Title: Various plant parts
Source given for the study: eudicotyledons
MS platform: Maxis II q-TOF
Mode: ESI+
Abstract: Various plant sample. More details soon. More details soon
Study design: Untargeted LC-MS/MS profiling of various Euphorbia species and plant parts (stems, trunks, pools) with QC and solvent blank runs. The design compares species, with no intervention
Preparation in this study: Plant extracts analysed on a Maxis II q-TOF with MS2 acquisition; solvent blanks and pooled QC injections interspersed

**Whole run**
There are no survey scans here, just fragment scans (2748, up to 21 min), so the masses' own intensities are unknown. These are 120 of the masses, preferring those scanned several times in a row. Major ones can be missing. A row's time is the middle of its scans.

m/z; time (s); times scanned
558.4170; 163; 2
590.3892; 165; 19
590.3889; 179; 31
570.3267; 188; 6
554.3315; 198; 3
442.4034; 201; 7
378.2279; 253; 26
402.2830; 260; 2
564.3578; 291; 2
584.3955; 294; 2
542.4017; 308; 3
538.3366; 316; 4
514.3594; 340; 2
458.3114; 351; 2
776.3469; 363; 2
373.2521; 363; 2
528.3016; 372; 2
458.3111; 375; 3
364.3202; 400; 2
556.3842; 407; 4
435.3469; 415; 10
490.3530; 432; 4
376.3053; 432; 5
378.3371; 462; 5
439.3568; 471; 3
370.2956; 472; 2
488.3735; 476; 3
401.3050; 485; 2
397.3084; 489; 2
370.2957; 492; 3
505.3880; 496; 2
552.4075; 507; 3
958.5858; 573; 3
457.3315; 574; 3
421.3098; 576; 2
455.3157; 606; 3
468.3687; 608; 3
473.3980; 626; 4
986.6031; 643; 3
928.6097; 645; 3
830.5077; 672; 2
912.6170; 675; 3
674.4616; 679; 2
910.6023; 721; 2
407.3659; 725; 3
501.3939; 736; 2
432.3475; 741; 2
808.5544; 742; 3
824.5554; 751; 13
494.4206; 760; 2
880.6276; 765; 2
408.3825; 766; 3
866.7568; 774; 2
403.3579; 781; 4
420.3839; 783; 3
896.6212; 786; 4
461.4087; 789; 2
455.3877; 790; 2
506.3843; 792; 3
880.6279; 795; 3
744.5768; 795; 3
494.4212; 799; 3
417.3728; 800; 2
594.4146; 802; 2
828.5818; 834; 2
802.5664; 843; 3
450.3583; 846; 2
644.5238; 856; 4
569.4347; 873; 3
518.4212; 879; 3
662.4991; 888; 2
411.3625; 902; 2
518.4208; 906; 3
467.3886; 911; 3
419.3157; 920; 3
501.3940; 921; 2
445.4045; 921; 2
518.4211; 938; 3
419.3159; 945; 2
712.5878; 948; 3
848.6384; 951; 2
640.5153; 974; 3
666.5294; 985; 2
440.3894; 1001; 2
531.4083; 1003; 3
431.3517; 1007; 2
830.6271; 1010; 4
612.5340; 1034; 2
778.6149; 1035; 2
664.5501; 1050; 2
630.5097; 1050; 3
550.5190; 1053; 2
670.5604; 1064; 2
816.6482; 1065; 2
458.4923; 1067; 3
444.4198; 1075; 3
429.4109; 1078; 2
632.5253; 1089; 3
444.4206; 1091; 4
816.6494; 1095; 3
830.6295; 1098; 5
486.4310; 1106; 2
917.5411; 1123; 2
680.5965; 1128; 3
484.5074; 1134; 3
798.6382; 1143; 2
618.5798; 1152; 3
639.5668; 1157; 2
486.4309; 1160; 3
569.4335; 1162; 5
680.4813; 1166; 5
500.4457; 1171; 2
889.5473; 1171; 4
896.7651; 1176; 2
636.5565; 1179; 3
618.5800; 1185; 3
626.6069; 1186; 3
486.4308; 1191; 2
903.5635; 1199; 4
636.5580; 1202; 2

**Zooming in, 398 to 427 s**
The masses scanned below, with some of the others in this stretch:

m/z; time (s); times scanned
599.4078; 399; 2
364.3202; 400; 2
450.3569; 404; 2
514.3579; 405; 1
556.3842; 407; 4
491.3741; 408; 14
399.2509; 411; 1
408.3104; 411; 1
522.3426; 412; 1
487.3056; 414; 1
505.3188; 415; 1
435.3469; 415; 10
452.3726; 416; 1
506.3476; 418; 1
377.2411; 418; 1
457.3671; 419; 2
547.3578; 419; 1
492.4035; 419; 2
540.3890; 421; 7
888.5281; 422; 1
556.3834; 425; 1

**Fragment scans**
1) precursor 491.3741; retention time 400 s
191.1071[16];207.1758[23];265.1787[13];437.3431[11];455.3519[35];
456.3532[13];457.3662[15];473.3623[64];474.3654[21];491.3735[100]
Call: Best ion formula, uncertain: C30H51O5+.
Annotated peaks:
  491.3735: C30H51O5+ precursor
  473.3623: C30H49O4+ (H2O lost)
  455.3519: C30H47O3+ (2 H2O lost)
  437.3431: C30H45O2+ (3 H2O lost)
  265.1787: C16H25O3+
  191.1071: C12H15O2+

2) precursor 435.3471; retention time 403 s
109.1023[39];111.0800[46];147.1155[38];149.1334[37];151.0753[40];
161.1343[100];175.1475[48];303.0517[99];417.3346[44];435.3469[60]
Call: The ion is C27H47O4+. This scan alone may not settle the call.

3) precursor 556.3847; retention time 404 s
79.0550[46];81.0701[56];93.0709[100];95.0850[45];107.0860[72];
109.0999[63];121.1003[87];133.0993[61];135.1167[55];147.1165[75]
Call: The ion is C30H54NO8+. This scan alone may not settle the call.

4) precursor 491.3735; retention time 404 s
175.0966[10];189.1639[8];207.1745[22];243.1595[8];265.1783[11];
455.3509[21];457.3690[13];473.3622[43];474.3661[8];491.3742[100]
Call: Best ion formula, uncertain: C30H51O5+.
Annotated peaks:
  491.3742: C30H51O5+ precursor
  473.3622: C30H49O4+ (H2O lost)
  455.3509: C30H47O3+ (2 H2O lost)
  243.1595: C13H23O4+
  207.1745: C14H23O+
  189.1639: C14H21+
  175.0966: C8H15O4+

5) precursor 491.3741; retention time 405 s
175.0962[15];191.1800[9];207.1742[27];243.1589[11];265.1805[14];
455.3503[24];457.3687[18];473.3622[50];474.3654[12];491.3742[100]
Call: Best ion formula, uncertain: C30H51O5+.
Annotated peaks:
  491.3742: C30H51O5+ precursor
  473.3622: C30H49O4+ (H2O lost)
  455.3503: C30H47O3+ (2 H2O lost)
  265.1805: C16H25O3+
  243.1589: C13H23O4+
  207.1742: C14H23O+
  191.1800: C14H23+
  175.0962: C8H15O4+

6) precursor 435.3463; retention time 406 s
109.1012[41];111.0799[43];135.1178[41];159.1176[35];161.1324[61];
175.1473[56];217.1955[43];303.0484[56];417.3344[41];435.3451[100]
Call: The ion is C27H47O4+.
Annotated peaks:
  435.3451: C27H47O4+ precursor
  417.3344: C27H45O3+ (H2O lost)
  217.1955: C16H25+
  111.0799: C7H11O+
  109.1012: C8H13+

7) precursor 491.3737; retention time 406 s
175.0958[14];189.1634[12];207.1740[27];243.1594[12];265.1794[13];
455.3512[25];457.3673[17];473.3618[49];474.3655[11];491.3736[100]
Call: Best ion formula, uncertain: C30H51O5+.
Annotated peaks:
  491.3736: C30H51O5+ precursor
  473.3618: C30H49O4+ (H2O lost)
  455.3512: C30H47O3+ (2 H2O lost)
  265.1794: C16H25O3+
  243.1594: C13H23O4+
  207.1740: C14H23O+
  189.1634: C14H21+
  175.0958: C8H15O4+

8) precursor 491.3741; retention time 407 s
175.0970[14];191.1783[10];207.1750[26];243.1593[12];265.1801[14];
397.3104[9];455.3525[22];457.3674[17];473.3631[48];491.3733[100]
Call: Best ion formula, uncertain: C30H51O5+.
Annotated peaks:
  491.3733: C30H51O5+ precursor
  473.3631: C30H49O4+ (H2O lost)
  455.3525: C30H47O3+ (2 H2O lost)
  397.3104: C27H41O2+
  265.1801: C16H25O3+
  243.1593: C13H23O4+
  207.1750: C14H23O+
  175.0970: C8H15O4+

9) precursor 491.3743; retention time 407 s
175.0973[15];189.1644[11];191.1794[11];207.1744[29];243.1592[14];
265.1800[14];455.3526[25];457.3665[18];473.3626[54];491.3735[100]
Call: Best ion formula, uncertain: C30H51O5+.
Annotated peaks:
  491.3735: C30H51O5+ precursor
  473.3626: C30H49O4+ (H2O lost)
  455.3526: C30H47O3+ (2 H2O lost)
  265.1800: C16H25O3+
  243.1592: C13H23O4+
  207.1744: C14H23O+
  191.1794: C14H23+
  189.1644: C14H21+
  175.0973: C8H15O4+

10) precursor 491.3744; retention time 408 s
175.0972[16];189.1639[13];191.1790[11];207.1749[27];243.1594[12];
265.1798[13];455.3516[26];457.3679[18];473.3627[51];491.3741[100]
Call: Best ion formula, uncertain: C30H51O5+.
Annotated peaks:
  491.3741: C30H51O5+ precursor
  473.3627: C30H49O4+ (H2O lost)
  455.3516: C30H47O3+ (2 H2O lost)
  265.1798: C16H25O3+
  243.1594: C13H23O4+
  207.1749: C14H23O+
  191.1790: C14H23+
  189.1639: C14H21+
  175.0972: C8H15O4+

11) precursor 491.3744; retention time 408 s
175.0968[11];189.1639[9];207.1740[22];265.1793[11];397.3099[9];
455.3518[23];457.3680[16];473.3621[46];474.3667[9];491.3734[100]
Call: Best ion formula, uncertain: C30H51O5+.
Annotated peaks:
  491.3734: C30H51O5+ precursor
  473.3621: C30H49O4+ (H2O lost)
  455.3518: C30H47O3+ (2 H2O lost)
  397.3099: C27H41O2+
  265.1793: C16H25O3+
  207.1740: C14H23O+
  189.1639: C14H21+
  175.0968: C8H15O4+

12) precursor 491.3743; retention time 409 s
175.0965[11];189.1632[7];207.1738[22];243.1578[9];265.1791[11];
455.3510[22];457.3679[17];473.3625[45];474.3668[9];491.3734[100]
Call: Best ion formula, uncertain: C30H51O5+.
Annotated peaks:
  491.3734: C30H51O5+ precursor
  473.3625: C30H49O4+ (H2O lost)
  455.3510: C30H47O3+ (2 H2O lost)
  265.1791: C16H25O3+
  207.1738: C14H23O+
  189.1632: C14H21+
  175.0965: C8H15O4+

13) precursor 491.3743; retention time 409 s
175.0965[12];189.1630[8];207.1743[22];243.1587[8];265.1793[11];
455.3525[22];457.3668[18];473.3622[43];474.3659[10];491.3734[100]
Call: Best ion formula, uncertain: C30H51O5+.
Annotated peaks:
  491.3734: C30H51O5+ precursor
  473.3622: C30H49O4+ (H2O lost)
  455.3525: C30H47O3+ (2 H2O lost)
  265.1793: C16H25O3+
  243.1587: C13H23O4+
  207.1743: C14H23O+
  189.1630: C14H21+
  175.0965: C8H15O4+

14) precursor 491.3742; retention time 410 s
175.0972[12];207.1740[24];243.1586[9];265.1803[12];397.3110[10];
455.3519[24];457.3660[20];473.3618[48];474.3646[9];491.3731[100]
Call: Best ion formula, uncertain: C30H51O5+.
Annotated peaks:
  491.3731: C30H51O5+ precursor
  473.3618: C30H49O4+ (H2O lost)
  455.3519: C30H47O3+ (2 H2O lost)
  397.3110: C27H41O2+
  265.1803: C16H25O3+
  243.1586: C13H23O4+
  207.1740: C14H23O+
  175.0972: C8H15O4+

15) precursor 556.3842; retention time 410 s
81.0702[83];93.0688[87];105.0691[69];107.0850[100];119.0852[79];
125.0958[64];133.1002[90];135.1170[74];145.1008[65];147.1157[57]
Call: Likely formula C30H50O8 ([M+NH4]+, ion C30H54NO8+). Class: Prenol lipids.
Annotated peaks:
  145.1008: C11H13+
  125.0958: C8H13O+
  119.0852: C9H11+
  107.0850: C8H11+
  105.0691: C8H9+
  81.0702: C6H9+

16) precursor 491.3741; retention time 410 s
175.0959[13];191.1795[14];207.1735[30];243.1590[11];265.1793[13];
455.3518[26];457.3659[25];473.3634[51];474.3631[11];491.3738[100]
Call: Best ion formula, uncertain: C30H51O5+.
Annotated peaks:
  491.3738: C30H51O5+ precursor
  473.3634: C30H49O4+ (H2O lost)
  455.3518: C30H47O3+ (2 H2O lost)
  265.1793: C16H25O3+
  243.1590: C13H23O4+
  207.1735: C14H23O+
  191.1795: C14H23+
  175.0959: C8H15O4+

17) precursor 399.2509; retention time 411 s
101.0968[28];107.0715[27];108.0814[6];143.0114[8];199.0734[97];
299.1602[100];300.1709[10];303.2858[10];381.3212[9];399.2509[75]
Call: The ion is C18H40O7P+. Class: Organic phosphoric acids and derivatives. This scan alone may not settle the call.
Annotated peaks:
  399.2509: C18H40O7P+ precursor
  199.0734: C6H16O5P+
  101.0968: C6H13O+

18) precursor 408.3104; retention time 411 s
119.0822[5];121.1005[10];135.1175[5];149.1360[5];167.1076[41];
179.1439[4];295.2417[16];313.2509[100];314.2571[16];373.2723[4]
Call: The ion is C24H42NO4+.

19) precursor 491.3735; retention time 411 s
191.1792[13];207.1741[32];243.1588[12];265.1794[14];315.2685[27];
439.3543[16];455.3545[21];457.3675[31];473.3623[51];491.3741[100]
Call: Best ion formula, uncertain: C30H51O5+.
Annotated peaks:
  491.3741: C30H51O5+ precursor
  473.3623: C30H49O4+ (H2O lost)
  315.2685: C22H35O+ (C8H16O4 lost)
  265.1794: C16H25O3+
  243.1588: C13H23O4+
  207.1741: C14H23O+
  191.1792: C14H23+

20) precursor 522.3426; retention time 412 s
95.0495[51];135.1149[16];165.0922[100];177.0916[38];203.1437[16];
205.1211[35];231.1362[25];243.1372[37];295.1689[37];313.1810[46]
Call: Best ion formula, uncertain: C29H48NO7+.

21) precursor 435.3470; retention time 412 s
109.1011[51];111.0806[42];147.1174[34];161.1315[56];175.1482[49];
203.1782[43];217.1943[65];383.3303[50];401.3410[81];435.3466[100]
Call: The ion is C27H47O4+.
Annotated peaks:
  435.3466: C27H47O4+ precursor
  217.1943: C16H25+
  111.0806: C7H11O+
  109.1011: C8H13+

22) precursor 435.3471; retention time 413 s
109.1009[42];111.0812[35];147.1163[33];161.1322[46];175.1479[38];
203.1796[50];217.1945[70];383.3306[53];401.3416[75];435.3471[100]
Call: The ion is C27H47O4+.
Annotated peaks:
  435.3471: C27H47O4+ precursor
  217.1945: C16H25+
  111.0812: C7H11O+
  109.1009: C8H13+

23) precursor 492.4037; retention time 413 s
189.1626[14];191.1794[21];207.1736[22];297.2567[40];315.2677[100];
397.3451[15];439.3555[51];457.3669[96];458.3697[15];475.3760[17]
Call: Likely formula C30H50O4 ([M+NH4]+, ion C30H54NO4+).
Annotated peaks:
  475.3760: C30H51O4+ (NH3 lost)
  457.3669: C30H49O3+ (H2O + NH3 lost)
  439.3555: C30H47O2+ (2 H2O + NH3 lost)
  397.3451: C28H45O+
  315.2677: C22H35O+ (C8H19NO3 lost)
  207.1736: C14H23O+
  191.1794: C14H23+

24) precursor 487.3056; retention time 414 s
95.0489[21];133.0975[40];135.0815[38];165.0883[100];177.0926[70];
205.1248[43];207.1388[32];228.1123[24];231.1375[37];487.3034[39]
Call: No formula scored well. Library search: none.

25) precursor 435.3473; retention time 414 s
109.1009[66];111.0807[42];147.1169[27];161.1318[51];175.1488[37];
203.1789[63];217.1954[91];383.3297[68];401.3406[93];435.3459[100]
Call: The ion is C27H47O4+.
Annotated peaks:
  435.3459: C27H47O4+ precursor
  217.1954: C16H25+
  111.0807: C7H11O+
  109.1009: C8H13+

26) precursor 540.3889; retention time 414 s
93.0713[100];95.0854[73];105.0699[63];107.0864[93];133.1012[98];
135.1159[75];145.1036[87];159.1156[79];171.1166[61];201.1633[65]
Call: The ion is C30H54NO7+. This scan alone may not settle the call.
Annotated peaks:
  201.1633: C15H21+
  171.1166: C13H15+
  107.0864: C8H11+
  105.0699: C8H9+
  95.0854: C7H11+

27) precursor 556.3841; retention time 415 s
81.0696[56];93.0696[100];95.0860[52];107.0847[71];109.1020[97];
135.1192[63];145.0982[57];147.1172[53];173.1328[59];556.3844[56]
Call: Likely formula C30H50O8 ([M+NH4]+, ion C30H54NO8+). Class: Prenol lipids. This scan alone may not settle the call.
Annotated peaks:
  556.3844: C30H54NO8+ precursor
  173.1328: C13H17+
  109.1020: C8H13+
  107.0847: C8H11+
  95.0860: C7H11+
  93.0696: C7H9+
  81.0696: C6H9+

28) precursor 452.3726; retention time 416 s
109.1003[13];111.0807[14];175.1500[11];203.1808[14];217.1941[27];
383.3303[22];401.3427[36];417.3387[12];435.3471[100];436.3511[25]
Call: Best ion formula, uncertain: C27H50NO4+. Another ion of the same compound would help confirm this.
Annotated peaks:
  435.3471: C27H47O4+ (NH3 lost)
  217.1941: C16H25+
  111.0807: C7H11O+
  109.1003: C8H13+

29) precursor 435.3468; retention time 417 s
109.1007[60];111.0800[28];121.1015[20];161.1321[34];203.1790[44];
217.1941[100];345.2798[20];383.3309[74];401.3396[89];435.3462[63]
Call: The ion is C27H47O4+.
Annotated peaks:
  435.3462: C27H47O4+ precursor
  345.2798: C23H37O2+ (C4H10O2 lost)
  217.1941: C16H25+
  111.0800: C7H11O+
  109.1007: C8H13+

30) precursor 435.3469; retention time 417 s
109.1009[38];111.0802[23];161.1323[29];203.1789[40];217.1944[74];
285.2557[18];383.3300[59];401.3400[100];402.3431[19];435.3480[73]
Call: The ion is C27H47O4+.
Annotated peaks:
  435.3480: C27H47O4+ precursor
  217.1944: C16H25+
  111.0802: C7H11O+
  109.1009: C8H13+

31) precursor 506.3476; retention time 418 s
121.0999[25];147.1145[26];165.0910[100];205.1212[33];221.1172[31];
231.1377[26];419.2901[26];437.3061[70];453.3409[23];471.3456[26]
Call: The ion is C29H48NO6+.

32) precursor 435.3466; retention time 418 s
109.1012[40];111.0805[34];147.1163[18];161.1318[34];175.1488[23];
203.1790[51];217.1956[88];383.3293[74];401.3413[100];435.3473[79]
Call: The ion is C27H47O4+.
Annotated peaks:
  435.3473: C27H47O4+ precursor
  217.1956: C16H25+
  111.0805: C7H11O+
  109.1012: C8H13+

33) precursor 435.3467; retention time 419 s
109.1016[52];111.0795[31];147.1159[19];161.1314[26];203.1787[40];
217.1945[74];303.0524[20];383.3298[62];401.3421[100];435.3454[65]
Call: The ion is C27H47O4+.

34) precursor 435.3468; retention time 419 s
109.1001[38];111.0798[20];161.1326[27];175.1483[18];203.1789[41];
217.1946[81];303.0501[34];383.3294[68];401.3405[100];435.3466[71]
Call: The ion is C27H47O4+.

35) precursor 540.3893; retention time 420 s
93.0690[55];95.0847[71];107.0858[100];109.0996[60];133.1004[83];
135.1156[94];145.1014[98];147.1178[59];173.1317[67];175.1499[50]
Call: The ion is C30H54NO7+.
Annotated peaks:
  173.1317: C13H17+
  145.1014: C11H13+
  107.0858: C8H11+
  95.0847: C7H11+
  93.0690: C7H9+

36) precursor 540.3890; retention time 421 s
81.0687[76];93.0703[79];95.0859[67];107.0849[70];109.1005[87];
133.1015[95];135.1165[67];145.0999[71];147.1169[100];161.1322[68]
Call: Likely formula C30H50O7 ([M+NH4]+, ion C30H54NO7+).
Annotated peaks:
  109.1005: C8H13+
  107.0849: C8H11+
  95.0859: C7H11+
  93.0703: C7H9+

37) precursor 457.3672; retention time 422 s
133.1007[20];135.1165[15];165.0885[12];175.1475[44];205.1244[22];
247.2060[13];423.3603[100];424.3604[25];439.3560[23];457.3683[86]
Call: The ion is C30H49O3+.

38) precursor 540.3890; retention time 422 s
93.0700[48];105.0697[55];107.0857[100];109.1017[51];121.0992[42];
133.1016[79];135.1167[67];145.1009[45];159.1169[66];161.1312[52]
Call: Likely formula C30H50O7 ([M+NH4]+, ion C30H54NO7+).
Annotated peaks:
  145.1009: C11H13+
  109.1017: C8H13+
  107.0857: C8H11+
  105.0697: C8H9+
  93.0700: C7H9+

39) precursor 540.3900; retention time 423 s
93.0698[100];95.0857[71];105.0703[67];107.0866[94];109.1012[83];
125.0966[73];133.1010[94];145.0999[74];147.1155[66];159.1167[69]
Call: Likely formula C30H50O7 ([M+NH4]+, ion C30H54NO7+).
Annotated peaks:
  125.0966: C8H13O+
  109.1012: C8H13+
  105.0703: C8H9+
  95.0857: C7H11+
  93.0698: C7H9+

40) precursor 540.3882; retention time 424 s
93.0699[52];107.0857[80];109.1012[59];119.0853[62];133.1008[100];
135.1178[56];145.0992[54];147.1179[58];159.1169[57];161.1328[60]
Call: Level 3: related to the [M+NH4]+ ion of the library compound, C=C1C(OC2OCC(O)C(O)C2O)CC2C(C)(C)C(O)CCC2(C)C1CCC(C)=CCO, with +C5H8 (+68.0626 Da). That gives C30H50O7 ([M+NH4]+). Treat the relationship as a lead only.
Annotated peaks:
  119.0853: C9H11+
  109.1012: C8H13+
  107.0857: C8H11+
  93.0699: C7H9+

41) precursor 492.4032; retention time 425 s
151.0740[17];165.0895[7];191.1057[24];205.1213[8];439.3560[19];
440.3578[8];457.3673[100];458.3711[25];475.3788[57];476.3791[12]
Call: Likely formula C30H50O4 ([M+NH4]+, ion C30H54NO4+).
Annotated peaks:
  475.3788: C30H51O4+ (NH3 lost)
  457.3673: C30H49O3+ (H2O + NH3 lost)
  439.3560: C30H47O2+ (2 H2O + NH3 lost)
  205.1213: C13H17O2+
  191.1057: C12H15O2+

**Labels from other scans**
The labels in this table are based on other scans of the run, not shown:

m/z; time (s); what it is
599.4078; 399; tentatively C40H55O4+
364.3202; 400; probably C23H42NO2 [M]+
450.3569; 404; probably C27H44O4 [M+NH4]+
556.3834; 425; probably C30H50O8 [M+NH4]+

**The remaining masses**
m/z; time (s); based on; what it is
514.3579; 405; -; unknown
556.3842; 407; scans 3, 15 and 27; probably C30H50O8 [M+NH4]+
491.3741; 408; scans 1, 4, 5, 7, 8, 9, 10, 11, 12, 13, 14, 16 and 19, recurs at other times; tentatively C30H51O5+ (perhaps background, or a peak's tail)
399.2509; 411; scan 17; probably C18H40O7P+
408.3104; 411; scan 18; probably C24H42NO4+
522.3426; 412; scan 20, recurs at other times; tentatively C29H48NO7+ (perhaps background, or a peak's tail)
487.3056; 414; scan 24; unknown
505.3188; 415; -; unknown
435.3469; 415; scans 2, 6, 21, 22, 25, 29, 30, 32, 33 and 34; probably C27H47O4+
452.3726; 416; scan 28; tentatively C27H50NO4+
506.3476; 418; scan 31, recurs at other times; probably C29H48NO6+ (perhaps background, or a peak's tail)
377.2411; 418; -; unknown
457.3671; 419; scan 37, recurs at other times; probably C30H49O3+ (perhaps background, or a peak's tail)
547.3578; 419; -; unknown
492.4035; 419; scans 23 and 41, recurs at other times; probably C30H50O4 [M+NH4]+ (perhaps background, or a peak's tail)
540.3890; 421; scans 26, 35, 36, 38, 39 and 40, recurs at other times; probably C30H50O7 [M+NH4]+ (perhaps background, or a peak's tail)
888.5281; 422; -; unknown